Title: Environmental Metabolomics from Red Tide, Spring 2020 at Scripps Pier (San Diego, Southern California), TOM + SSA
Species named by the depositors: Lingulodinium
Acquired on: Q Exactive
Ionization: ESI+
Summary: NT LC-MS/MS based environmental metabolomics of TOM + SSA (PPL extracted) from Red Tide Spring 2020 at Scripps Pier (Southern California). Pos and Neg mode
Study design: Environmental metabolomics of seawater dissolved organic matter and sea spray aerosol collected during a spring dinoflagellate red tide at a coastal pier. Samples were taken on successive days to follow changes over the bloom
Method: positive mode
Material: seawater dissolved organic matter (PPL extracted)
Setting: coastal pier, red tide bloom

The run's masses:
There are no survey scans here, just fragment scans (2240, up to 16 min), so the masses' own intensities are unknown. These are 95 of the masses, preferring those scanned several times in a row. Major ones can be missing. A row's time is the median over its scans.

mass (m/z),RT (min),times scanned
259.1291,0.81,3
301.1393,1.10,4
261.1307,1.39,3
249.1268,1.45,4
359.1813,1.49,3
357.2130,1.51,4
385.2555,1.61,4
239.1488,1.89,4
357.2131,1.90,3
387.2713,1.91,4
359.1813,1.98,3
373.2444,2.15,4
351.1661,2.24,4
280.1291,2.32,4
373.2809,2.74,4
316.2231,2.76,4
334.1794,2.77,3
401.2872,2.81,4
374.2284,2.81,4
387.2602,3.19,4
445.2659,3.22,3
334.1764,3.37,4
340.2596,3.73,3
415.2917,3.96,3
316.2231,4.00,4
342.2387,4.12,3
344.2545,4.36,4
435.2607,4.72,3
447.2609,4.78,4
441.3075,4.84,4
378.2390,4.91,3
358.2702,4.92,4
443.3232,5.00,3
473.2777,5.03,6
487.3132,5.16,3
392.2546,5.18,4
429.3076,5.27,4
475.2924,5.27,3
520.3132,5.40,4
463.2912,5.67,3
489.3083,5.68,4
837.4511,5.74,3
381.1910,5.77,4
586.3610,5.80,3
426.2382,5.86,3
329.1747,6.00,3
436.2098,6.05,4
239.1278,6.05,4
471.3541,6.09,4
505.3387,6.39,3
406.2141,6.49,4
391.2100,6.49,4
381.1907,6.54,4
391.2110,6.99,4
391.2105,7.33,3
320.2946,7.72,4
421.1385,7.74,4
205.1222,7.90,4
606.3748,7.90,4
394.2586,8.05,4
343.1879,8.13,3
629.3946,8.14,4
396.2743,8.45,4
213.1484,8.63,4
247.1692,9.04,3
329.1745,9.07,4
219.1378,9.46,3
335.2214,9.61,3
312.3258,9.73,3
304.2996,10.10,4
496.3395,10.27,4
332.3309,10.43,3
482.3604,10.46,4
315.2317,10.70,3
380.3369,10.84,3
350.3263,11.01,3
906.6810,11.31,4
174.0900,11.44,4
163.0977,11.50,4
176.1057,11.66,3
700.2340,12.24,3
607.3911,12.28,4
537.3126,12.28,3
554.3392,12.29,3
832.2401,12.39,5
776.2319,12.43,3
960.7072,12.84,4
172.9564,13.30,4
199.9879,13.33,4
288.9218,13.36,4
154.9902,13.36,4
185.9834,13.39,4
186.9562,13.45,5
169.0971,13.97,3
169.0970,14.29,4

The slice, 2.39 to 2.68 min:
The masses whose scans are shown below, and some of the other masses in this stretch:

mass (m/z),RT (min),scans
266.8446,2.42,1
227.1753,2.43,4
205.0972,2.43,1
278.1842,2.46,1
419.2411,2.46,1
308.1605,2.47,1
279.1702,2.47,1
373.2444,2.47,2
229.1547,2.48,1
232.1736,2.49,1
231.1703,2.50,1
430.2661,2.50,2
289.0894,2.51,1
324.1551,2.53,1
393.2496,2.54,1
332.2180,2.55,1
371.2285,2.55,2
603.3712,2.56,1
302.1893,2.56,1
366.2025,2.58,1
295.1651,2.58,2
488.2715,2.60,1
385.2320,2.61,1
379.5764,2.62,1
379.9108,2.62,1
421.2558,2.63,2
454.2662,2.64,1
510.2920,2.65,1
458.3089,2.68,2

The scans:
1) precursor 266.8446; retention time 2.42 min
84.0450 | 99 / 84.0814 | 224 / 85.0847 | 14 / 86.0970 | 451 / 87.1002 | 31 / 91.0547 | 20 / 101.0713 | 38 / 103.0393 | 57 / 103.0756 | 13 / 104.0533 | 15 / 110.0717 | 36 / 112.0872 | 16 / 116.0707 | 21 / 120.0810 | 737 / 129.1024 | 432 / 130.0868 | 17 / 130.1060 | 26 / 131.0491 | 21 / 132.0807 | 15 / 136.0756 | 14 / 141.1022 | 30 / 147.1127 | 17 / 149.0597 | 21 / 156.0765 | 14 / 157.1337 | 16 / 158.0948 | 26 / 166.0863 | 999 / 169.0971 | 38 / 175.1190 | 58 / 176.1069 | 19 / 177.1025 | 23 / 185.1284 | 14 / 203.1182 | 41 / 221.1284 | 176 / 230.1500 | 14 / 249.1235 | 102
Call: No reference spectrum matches. No confident formula.

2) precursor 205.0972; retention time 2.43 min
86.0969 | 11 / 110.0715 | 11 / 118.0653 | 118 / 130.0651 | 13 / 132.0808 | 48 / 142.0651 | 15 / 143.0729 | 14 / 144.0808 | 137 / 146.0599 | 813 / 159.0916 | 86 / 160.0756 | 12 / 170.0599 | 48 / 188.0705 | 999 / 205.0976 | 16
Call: Putatively Tryptophan (C11H12N2O2, [M+H]+): NC(Cc1c[nH]c2ccccc12)C(=O)O Ambiguous: O=C(O)CNCc1c[nH]c2ccccc12 fits too.
Peaks:
- 118.0653: C8H8N+ (loss of C3H5NO2)
- 130.0651: C9H8N+ (loss of C2H5NO2)
- 132.0808: C9H10N+ (loss of C2H3NO2)
- 142.0651: C10H8N+ (loss of CH5NO2)
- 144.0808: C10H10N+ (loss of CH3NO2)
- 146.0599: C9H8NO+ (loss of C2H5NO)
- 159.0916: C10H11N2+ (loss of CH2O2)
- 160.0756: C10H10NO+ (loss of CH3NO)
- 170.0599: C11H8NO+ (loss of H2O + NH3)
- 188.0705: C11H10NO2+ (loss of NH3)
- 205.0976: C11H13N2O2+ (precursor)

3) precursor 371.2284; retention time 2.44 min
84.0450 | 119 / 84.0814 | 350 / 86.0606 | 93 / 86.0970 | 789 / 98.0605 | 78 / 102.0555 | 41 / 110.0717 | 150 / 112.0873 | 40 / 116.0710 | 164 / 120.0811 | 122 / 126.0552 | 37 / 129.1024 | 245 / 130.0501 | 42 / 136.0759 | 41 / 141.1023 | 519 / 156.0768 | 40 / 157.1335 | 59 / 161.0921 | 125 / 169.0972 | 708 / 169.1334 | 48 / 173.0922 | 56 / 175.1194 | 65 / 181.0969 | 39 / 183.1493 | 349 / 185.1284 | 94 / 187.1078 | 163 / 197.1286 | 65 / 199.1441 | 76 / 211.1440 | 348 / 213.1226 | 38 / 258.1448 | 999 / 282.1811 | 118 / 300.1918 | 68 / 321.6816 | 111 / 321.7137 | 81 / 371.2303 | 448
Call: C17H31N4O5+; most likely C17H30N4O5 as [M+H]+. No structure assigned. Estimated probability 0.85.
Peaks:
- 84.0450: C4H6NO+
- 84.0814: C5H10N+
- 86.0606: C4H8NO+
- 86.0970: C5H12N+
- 98.0605: C5H8NO+
- 102.0555: C4H8NO2+
- 110.0717: C5H8N3+
- 116.0710: C5H10NO2+
- 130.0501: C5H8NO3+
- 136.0759: C8H10NO+
- 141.1023: C7H13N2O+
- 157.1335: C8H17N2O+
- 161.0921: C6H13N2O3+
- 169.0972: C8H13N2O2+
- 169.1334: C9H17N2O+
- 173.0922: C7H13N2O3+
- 175.1194: C6H15N4O2+
- 183.1493: C10H19N2O+
- 185.1284: C9H17N2O2+
- 187.1078: C8H15N2O3+
- 197.1286: C10H17N2O2+
- 199.1441: C10H19N2O2+
- 211.1440: C11H19N2O2+
- 258.1448: C11H20N3O4+
- 282.1811: C14H24N3O3+ (loss of C3H7NO2)
- 300.1918: C14H26N3O4+ (loss of C3H5NO)
- 371.2303: C17H31N4O5+ (precursor)

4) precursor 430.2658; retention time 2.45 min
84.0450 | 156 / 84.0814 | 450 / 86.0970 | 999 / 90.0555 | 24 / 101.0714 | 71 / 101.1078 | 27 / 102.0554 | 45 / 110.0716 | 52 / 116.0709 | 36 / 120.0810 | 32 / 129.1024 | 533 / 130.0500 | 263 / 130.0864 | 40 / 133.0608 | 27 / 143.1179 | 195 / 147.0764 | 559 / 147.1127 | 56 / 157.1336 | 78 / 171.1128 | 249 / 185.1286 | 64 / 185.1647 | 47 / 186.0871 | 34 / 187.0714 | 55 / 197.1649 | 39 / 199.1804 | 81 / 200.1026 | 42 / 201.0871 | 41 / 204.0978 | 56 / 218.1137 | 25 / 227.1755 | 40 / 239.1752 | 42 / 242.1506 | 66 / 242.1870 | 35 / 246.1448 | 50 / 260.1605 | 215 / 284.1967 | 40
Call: C19H36N5O6+; most likely C19H35N5O6 as [M+H]+. No structure assigned. Estimated probability 0.96.
Peaks:
- 84.0450: C4H6NO+
- 84.0814: C5H10N+
- 86.0970: C5H12N+
- 101.0714: C4H9N2O+
- 102.0554: C4H8NO2+
- 110.0716: C5H8N3+
- 130.0500: C5H8NO3+
- 130.0864: C6H12NO2+
- 143.1179: C7H15N2O+
- 147.0764: C5H11N2O3+
- 147.1127: C6H15N2O2+
- 157.1336: C8H17N2O+
- 171.1128: C8H15N2O2+
- 185.1286: C9H17N2O2+
- 185.1647: C10H21N2O+
- 187.0714: C7H11N2O4+
- 199.1804: C11H23N2O+
- 200.1026: C8H14N3O3+
- 201.0871: C8H13N2O4+
- 204.0978: C7H14N3O4+
- 227.1755: C12H23N2O2+
- 239.1752: C13H23N2O2+
- 242.1506: C11H20N3O3+
- 246.1448: C10H20N3O4+
- 260.1605: C11H22N3O4+
- 284.1967: C14H26N3O3+

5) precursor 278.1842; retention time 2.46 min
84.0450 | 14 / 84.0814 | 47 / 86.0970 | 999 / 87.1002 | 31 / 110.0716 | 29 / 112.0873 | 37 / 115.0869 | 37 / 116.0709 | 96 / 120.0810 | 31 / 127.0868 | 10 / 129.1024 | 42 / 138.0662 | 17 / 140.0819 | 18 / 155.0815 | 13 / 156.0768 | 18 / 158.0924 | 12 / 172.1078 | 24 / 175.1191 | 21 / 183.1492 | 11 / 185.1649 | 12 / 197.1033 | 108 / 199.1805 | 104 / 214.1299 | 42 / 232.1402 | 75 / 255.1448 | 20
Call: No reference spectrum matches. No confident formula. Low-mass fragments fit 116.0709 C5H10NO2+, 86.0970 C5H12N+. Often a marker: 86.0970 (leucine or isoleucine immonium); isomers are possible.

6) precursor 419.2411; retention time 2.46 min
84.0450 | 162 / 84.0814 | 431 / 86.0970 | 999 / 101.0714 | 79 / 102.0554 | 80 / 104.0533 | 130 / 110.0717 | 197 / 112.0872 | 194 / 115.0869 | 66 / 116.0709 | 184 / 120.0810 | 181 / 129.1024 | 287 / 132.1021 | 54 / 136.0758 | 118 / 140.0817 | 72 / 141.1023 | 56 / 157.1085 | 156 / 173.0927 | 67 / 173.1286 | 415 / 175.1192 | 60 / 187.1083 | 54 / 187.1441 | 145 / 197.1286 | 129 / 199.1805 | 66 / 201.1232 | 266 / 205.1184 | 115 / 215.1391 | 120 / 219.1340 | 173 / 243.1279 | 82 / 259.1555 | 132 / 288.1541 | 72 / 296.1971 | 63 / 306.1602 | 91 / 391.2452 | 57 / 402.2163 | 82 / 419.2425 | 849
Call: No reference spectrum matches. Candidate ion formulas, none certain: C20H31N6O4+, score 0.26. Low-mass fragments fit 173.1286 C8H17N2O2+, 173.0927 C7H13N2O3+, 157.1085 C6H13N4O+, 141.1023 C7H13N2O+, 140.0817 C6H10N3O+, 136.0758 C8H10NO+, 132.1021 C6H14NO2+, 116.0709 C5H10NO2+, 115.0869 C5H11N2O+, 112.0872 C5H10N3+, 110.0717 C5H8N3+, 102.0554 C4H8NO2+, 101.0714 C4H9N2O+, 86.0970 C5H12N+, 84.0814 C5H10N+, 84.0450 C4H6NO+. Often a marker: 110.0717 (histidine immonium), 86.0970 (leucine or isoleucine immonium), 84.0814 (lysine or pipecolate immonium); isomers are possible.

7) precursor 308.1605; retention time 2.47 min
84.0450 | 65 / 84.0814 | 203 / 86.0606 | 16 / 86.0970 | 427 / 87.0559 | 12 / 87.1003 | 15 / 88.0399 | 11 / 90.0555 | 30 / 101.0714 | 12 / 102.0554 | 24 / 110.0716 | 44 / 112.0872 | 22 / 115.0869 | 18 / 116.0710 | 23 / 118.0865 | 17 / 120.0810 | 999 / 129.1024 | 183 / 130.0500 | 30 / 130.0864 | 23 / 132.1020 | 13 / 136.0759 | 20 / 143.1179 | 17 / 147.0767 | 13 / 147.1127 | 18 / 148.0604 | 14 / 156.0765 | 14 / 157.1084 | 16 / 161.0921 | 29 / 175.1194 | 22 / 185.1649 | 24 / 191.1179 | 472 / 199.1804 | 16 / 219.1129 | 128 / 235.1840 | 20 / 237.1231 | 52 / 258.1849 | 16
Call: C15H22N3O4+; most likely C15H21N3O4 as [M+H]+. No structure assigned. Estimated probability 0.98. Likely class: Polypeptides.
Possible structures for C15H21N3O4 [M+H]+ (probability):
- Phe-Ala-Ala, CC(NC(=O)C(C)NC(=O)C(N)Cc1ccccc1)C(=O)O: 0.45
- H-Ala-Phe-Ala-OH, CC(N)C(=O)NC(Cc1ccccc1)C(=O)NC(C)C(=O)O: 0.04
- something else: 0.51
Peaks:
- 84.0450: C4H6NO+
- 84.0814: C5H10N+
- 86.0970: C5H12N+
- 110.0716: C5H8N3+
- 191.1179: C11H15N2O+
- 219.1129: C12H15N2O2+ (loss of C3H7NO2)
- 237.1231: C12H17N2O3+ (loss of C3H5NO)

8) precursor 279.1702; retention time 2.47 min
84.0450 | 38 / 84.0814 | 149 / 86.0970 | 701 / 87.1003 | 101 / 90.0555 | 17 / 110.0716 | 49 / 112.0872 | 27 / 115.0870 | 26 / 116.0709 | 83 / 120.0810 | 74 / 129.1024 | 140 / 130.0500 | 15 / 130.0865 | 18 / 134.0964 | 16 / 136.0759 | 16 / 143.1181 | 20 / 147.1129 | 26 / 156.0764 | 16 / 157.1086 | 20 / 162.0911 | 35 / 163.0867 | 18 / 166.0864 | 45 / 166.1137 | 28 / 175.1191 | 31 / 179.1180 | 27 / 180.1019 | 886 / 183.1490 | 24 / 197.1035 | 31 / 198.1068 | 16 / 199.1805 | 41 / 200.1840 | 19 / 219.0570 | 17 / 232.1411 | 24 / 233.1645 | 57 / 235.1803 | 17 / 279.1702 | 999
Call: The ion is C15H23N2O3+. Estimated probability 1.00. Likely class: Carboxylic acids and derivatives.
Peaks:
- 84.0450: C4H6NO+
- 84.0814: C5H10N+
- 86.0970: C5H12N+
- 116.0709: C5H10NO2+
- 166.0864: C9H12NO2+
- 180.1019: C10H14NO2+ (loss of C5H9NO)
- 233.1645: C14H21N2O+ (loss of CH2O2)
- 279.1702: C15H23N2O3+ (precursor)

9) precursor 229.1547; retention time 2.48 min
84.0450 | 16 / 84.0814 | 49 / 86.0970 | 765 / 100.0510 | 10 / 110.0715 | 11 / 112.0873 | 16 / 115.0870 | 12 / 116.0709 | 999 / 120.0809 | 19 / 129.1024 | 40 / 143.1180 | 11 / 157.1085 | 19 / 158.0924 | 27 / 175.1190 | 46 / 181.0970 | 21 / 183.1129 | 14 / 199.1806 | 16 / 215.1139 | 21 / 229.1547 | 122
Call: [M+H]+ of C11H20N2O3; a weak lead is H-Ile-Pro-OH, CCC(C)C(N)C(=O)N1CCCC1C(=O)O or something close to it. Estimated probability 0.51.
Possible structures for C11H20N2O3 [M+H]+ (probability):
- H-Ile-Pro-OH, CCC(C)C(N)C(=O)N1CCCC1C(=O)O: 0.18
- Leucylproline, CC(C)CC(N)C(=O)N1CCCC1C(=O)O: 0.14
- something else: 0.68
Peaks:
- 84.0814: C5H10N+
- 86.0970: C5H12N+
- 116.0709: C5H10NO2+
- 229.1547: C11H21N2O3+ (precursor)

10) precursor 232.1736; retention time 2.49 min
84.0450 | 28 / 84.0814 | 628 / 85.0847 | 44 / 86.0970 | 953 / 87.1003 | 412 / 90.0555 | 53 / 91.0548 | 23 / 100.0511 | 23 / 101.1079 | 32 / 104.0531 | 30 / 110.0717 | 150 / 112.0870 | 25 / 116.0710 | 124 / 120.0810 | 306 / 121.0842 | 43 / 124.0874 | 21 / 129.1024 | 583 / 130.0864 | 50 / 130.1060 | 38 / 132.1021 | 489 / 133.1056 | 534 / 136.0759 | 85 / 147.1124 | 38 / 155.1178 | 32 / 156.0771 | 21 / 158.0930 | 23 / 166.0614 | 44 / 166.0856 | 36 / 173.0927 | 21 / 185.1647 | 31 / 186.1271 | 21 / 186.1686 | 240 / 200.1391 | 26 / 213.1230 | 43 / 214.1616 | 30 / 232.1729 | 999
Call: Likely H-Ile-Val-OH, CCC(C)C(N)C(=O)NC(C(=O)O)C(C)C or a close isomer (C11H22N2O3, [M+H]+). The selected precursor is its M+1 isotope peak. Estimated probability 0.76.

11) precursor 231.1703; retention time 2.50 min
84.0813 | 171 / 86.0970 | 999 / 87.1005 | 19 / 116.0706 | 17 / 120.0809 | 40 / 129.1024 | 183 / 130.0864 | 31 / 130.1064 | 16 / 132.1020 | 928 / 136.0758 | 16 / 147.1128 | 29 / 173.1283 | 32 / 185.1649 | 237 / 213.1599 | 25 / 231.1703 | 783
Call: C11H23N2O3+; most likely C11H22N2O3 as [M+H]+. No structure assigned. Estimated probability 0.99.
Possible structures for C11H22N2O3 [M+H]+ (probability):
- Valylleucine, CC(C)CC(NC(=O)C(N)C(C)C)C(=O)O: 0.25
- ValylIsoleucine, CCC(C)C(NC(=O)C(N)C(C)C)C(=O)O: 0.11
- Leucylvaline, CC(C)CC(N)C(=O)NC(C(=O)O)C(C)C: 0.04
- something else: 0.60
Peaks:
- 84.0813: C5H10N+
- 86.0970: C5H12N+
- 132.1020: C6H14NO2+ (loss of C5H9NO)
- 185.1649: C10H21N2O+ (loss of CH2O2)
- 231.1703: C11H23N2O3+ (precursor)

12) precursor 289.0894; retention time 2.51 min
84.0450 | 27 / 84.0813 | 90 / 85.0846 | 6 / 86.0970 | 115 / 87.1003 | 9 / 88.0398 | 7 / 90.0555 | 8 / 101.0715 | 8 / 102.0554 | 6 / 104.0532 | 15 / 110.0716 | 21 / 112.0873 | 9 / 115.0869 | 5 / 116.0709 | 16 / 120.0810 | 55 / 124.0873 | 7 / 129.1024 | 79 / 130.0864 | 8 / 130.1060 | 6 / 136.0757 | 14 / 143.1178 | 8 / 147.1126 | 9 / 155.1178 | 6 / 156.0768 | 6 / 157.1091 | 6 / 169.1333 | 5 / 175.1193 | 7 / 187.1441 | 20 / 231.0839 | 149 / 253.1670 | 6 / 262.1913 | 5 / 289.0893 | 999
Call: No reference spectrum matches. No confident formula. Low-mass fragments fit 136.0757 C8H10NO+, 130.0864 C6H12NO2+, 116.0709 C5H10NO2+, 112.0873 C5H10N3+, 110.0716 C5H8N3+, 101.0715 C4H9N2O+, 90.0555 C3H8NO2+, 86.0970 C5H12N+, 84.0813 C5H10N+, 84.0450 C4H6NO+. Often a marker: 86.0970 (leucine or isoleucine immonium), 84.0813 (lysine or pipecolate immonium), 84.0450 (glutamate or glutamine fragment); isomers are possible.

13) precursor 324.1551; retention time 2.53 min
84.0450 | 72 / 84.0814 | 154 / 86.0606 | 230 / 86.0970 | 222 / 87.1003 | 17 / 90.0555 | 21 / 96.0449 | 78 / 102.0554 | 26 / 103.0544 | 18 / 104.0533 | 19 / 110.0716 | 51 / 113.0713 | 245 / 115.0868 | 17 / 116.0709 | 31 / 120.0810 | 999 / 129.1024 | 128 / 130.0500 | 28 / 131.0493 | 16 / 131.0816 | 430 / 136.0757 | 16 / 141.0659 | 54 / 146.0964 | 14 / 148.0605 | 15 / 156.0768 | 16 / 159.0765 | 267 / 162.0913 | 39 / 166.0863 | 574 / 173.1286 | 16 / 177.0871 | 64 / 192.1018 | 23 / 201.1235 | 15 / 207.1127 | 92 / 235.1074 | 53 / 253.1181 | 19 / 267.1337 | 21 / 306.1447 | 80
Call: Likely Ala-Ser-Phe, CC(N)C(=O)NC(CO)C(=O)NC(Cc1ccccc1)C(=O)O or a close isomer (C15H21N3O5, [M+H]+). Estimated probability 0.74.
Peaks:
- 84.0450: C4H6NO+
- 84.0814: C5H10N+
- 86.0606: C4H8NO+
- 86.0970: C5H12N+
- 96.0449: C5H6NO+
- 110.0716: C5H8N3+
- 113.0713: C5H9N2O+
- 131.0816: C5H11N2O2+
- 141.0659: C6H9N2O2+
- 159.0765: C6H11N2O3+
- 166.0863: C9H12NO2+
- 177.0871: C6H13N2O4+
- 207.1127: C11H15N2O2+
- 235.1074: C12H15N2O3+ (loss of C3H7NO2)
- 306.1447: C15H20N3O4+ (loss of H2O)

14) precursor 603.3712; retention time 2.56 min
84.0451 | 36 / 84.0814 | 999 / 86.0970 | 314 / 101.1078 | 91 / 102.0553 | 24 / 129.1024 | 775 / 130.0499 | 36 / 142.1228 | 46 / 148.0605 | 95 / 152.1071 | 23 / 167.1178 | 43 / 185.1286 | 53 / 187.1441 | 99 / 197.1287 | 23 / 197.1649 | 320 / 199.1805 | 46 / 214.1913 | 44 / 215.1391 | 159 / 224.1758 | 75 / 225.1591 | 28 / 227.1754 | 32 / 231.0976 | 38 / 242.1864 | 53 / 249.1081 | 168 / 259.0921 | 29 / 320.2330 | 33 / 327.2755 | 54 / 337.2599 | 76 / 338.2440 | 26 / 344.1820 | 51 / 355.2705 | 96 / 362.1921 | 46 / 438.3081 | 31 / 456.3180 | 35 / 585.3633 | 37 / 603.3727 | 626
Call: C27H51N6O9+; most likely C27H50N6O9 as [M+H]+. No structure assigned. Estimated probability 1.00.
Peaks:
- 84.0814: C5H10N+
- 86.0970: C5H12N+
- 101.1078: C5H13N2+
- 142.1228: C8H16NO+
- 148.0605: C5H10NO4+
- 167.1178: C9H15N2O+
- 185.1286: C9H17N2O2+
- 187.1441: C9H19N2O2+
- 197.1649: C11H21N2O+
- 199.1805: C11H23N2O+
- 214.1913: C11H24N3O+
- 215.1391: C10H19N2O3+
- 224.1758: C12H22N3O+
- 242.1864: C12H24N3O2+
- 249.1081: C9H17N2O6+
- 327.2755: C17H35N4O2+
- 344.1820: C15H26N3O6+
- 355.2705: C18H35N4O3+
- 362.1921: C15H28N3O7+
- 603.3727: C27H51N6O9+ (precursor)

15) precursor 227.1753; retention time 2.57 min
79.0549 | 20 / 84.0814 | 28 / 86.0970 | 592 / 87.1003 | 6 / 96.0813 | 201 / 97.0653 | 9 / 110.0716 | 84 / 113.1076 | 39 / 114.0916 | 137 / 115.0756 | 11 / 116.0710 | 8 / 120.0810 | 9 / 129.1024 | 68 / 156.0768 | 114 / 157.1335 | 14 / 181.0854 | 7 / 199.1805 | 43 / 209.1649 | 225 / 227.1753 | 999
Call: The ion is C12H23N2O2+. This ion alone may not settle the call. Estimated probability 0.92.
Peaks:
- 84.0814: C5H10N+
- 86.0970: C5H12N+
- 96.0813: C6H10N+
- 113.1076: C6H13N2+
- 114.0916: C6H12NO+
- 199.1805: C11H23N2O+ (loss of CO)
- 209.1649: C12H21N2O+ (loss of H2O)
- 227.1753: C12H23N2O2+ (precursor)

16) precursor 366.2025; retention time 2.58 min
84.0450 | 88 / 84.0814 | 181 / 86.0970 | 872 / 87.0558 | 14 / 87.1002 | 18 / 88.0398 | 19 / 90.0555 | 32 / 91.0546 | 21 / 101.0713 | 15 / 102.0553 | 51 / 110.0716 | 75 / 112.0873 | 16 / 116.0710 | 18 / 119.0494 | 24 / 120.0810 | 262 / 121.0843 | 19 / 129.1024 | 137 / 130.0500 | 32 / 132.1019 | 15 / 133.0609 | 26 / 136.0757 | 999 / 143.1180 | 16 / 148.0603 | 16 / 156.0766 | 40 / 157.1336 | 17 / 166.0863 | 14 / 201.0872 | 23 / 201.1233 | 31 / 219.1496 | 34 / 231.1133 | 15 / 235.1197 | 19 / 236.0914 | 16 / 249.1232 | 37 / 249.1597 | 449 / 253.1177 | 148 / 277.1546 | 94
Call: [M+H]+ of C18H27N3O5; a weak lead is Tyr-Leu-Ala, CC(C)CC(NC(=O)C(N)Cc1ccc(O)cc1)C(=O)NC(C)C(=O)O or something close to it. Estimated probability 0.52.
Possible structures for C18H27N3O5 [M+H]+ (probability):
- Tyr-Leu-Ala, CC(C)CC(NC(=O)C(N)Cc1ccc(O)cc1)C(=O)NC(C)C(=O)O: 0.08
- Tyr-Ile-Ala, CCC(C)C(NC(=O)C(N)Cc1ccc(O)cc1)C(=O)NC(C)C(=O)O: 0.03
- something else: 0.89
Peaks:
- 84.0450: C4H6NO+
- 84.0814: C5H10N+
- 86.0970: C5H12N+
- 102.0553: C4H8NO2+
- 110.0716: C5H8N3+
- 136.0757: C8H10NO+
- 249.1597: C14H21N2O2+
- 277.1546: C15H21N2O3+ (loss of C3H7NO2)

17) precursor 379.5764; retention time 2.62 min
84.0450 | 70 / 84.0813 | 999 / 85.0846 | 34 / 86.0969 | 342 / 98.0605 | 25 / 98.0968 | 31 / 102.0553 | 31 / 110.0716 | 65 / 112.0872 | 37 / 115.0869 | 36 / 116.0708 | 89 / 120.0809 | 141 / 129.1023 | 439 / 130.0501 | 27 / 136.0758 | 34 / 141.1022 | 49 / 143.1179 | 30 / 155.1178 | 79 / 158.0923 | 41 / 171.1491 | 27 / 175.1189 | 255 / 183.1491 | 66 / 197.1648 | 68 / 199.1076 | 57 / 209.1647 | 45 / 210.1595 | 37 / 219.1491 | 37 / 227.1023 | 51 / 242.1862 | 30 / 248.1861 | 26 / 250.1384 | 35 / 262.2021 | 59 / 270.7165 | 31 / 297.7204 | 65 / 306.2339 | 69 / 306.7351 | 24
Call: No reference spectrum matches. No confident formula. Low-mass fragments fit 155.1178 C8H15N2O+, 116.0708 C5H10NO2+, 110.0716 C5H8N3+, 86.0969 C5H12N+, 84.0813 C5H10N+, 84.0450 C4H6NO+. Often a marker: 86.0969 (leucine or isoleucine immonium), 84.0813 (lysine or pipecolate immonium); isomers are possible.

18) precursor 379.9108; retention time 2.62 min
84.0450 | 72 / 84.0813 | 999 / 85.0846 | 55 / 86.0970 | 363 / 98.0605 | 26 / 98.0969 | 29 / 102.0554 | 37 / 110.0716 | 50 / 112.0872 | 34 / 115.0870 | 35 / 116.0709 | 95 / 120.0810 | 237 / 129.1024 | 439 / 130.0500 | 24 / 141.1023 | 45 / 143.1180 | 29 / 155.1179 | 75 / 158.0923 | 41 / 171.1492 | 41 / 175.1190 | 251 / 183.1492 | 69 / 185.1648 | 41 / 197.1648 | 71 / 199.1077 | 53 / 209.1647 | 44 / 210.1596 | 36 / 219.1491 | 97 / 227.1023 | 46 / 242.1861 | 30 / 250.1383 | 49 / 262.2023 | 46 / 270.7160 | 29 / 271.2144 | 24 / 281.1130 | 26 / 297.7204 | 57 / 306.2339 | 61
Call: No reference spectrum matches. No confident formula. Low-mass fragments fit 155.1179 C8H15N2O+, 116.0709 C5H10NO2+, 86.0970 C5H12N+, 84.0813 C5H10N+, 84.0450 C4H6NO+. Often a marker: 86.0970 (leucine or isoleucine immonium), 84.0813 (lysine or pipecolate immonium); isomers are possible.

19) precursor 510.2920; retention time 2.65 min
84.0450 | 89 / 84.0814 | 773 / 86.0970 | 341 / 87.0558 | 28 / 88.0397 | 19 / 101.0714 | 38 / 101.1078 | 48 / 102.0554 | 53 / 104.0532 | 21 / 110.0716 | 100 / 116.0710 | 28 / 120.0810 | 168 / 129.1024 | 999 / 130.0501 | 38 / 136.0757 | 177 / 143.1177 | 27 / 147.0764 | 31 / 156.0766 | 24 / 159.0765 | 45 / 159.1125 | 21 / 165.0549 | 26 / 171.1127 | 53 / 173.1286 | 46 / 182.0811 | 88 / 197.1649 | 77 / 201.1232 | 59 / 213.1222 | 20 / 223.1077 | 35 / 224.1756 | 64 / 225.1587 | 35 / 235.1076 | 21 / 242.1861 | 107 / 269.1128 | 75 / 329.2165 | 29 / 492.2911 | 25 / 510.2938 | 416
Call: Best ion formula, uncertain: C24H40N5O7+. Estimated probability 0.83. Likely class: Polypeptides.
Peaks:
- 84.0450: C4H6NO+
- 84.0814: C5H10N+
- 86.0970: C5H12N+
- 101.1078: C5H13N2+
- 102.0554: C4H8NO2+
- 110.0716: C5H8N3+
- 136.0757: C8H10NO+
- 159.0765: C6H11N2O3+
- 171.1127: C8H15N2O2+
- 173.1286: C8H17N2O2+
- 182.0811: C9H12NO3+
- 197.1649: C11H21N2O+
- 201.1232: C9H17N2O3+
- 224.1756: C12H22N3O+
- 242.1861: C12H24N3O2+
- 269.1128: C12H17N2O5+
- 510.2938: C24H40N5O7+ (precursor)

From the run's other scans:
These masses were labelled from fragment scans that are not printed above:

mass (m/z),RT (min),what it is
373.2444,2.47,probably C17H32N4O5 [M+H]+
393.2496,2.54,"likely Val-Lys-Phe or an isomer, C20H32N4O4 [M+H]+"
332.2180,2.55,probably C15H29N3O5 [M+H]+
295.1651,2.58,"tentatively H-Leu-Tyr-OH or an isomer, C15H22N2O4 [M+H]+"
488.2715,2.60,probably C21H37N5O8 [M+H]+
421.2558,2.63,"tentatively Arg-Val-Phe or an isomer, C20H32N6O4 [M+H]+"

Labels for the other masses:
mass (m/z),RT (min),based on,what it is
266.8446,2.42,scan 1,no label
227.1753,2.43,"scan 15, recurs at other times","probably C12H23N2O2+ (perhaps background, or a peak's tail)"
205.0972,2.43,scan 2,"putatively Tryptophan or an isomer, C11H12N2O2 [M+H]+"
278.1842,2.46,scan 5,no label
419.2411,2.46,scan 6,no label
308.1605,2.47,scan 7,probably C15H21N3O4 [M+H]+
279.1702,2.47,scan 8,C15H23N2O3+
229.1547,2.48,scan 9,"tentatively H-Ile-Pro-OH or an isomer, C11H20N2O3 [M+H]+"
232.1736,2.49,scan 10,perhaps an isotope peak of C11H23N2O3+
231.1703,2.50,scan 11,probably C11H22N2O3 [M+H]+
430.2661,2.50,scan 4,probably C19H35N5O6 [M+H]+
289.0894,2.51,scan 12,no label
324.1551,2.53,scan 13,"likely Ala-Ser-Phe or an isomer, C15H21N3O5 [M+H]+"
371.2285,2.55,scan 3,probably C17H30N4O5 [M+H]+
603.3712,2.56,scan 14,probably C27H50N6O9 [M+H]+
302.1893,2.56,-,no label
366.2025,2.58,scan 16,"tentatively Tyr-Leu-Ala or an isomer, C18H27N3O5 [M+H]+"
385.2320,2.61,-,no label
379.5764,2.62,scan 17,no label
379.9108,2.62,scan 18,no label
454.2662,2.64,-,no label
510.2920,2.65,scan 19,tentatively C24H40N5O7+
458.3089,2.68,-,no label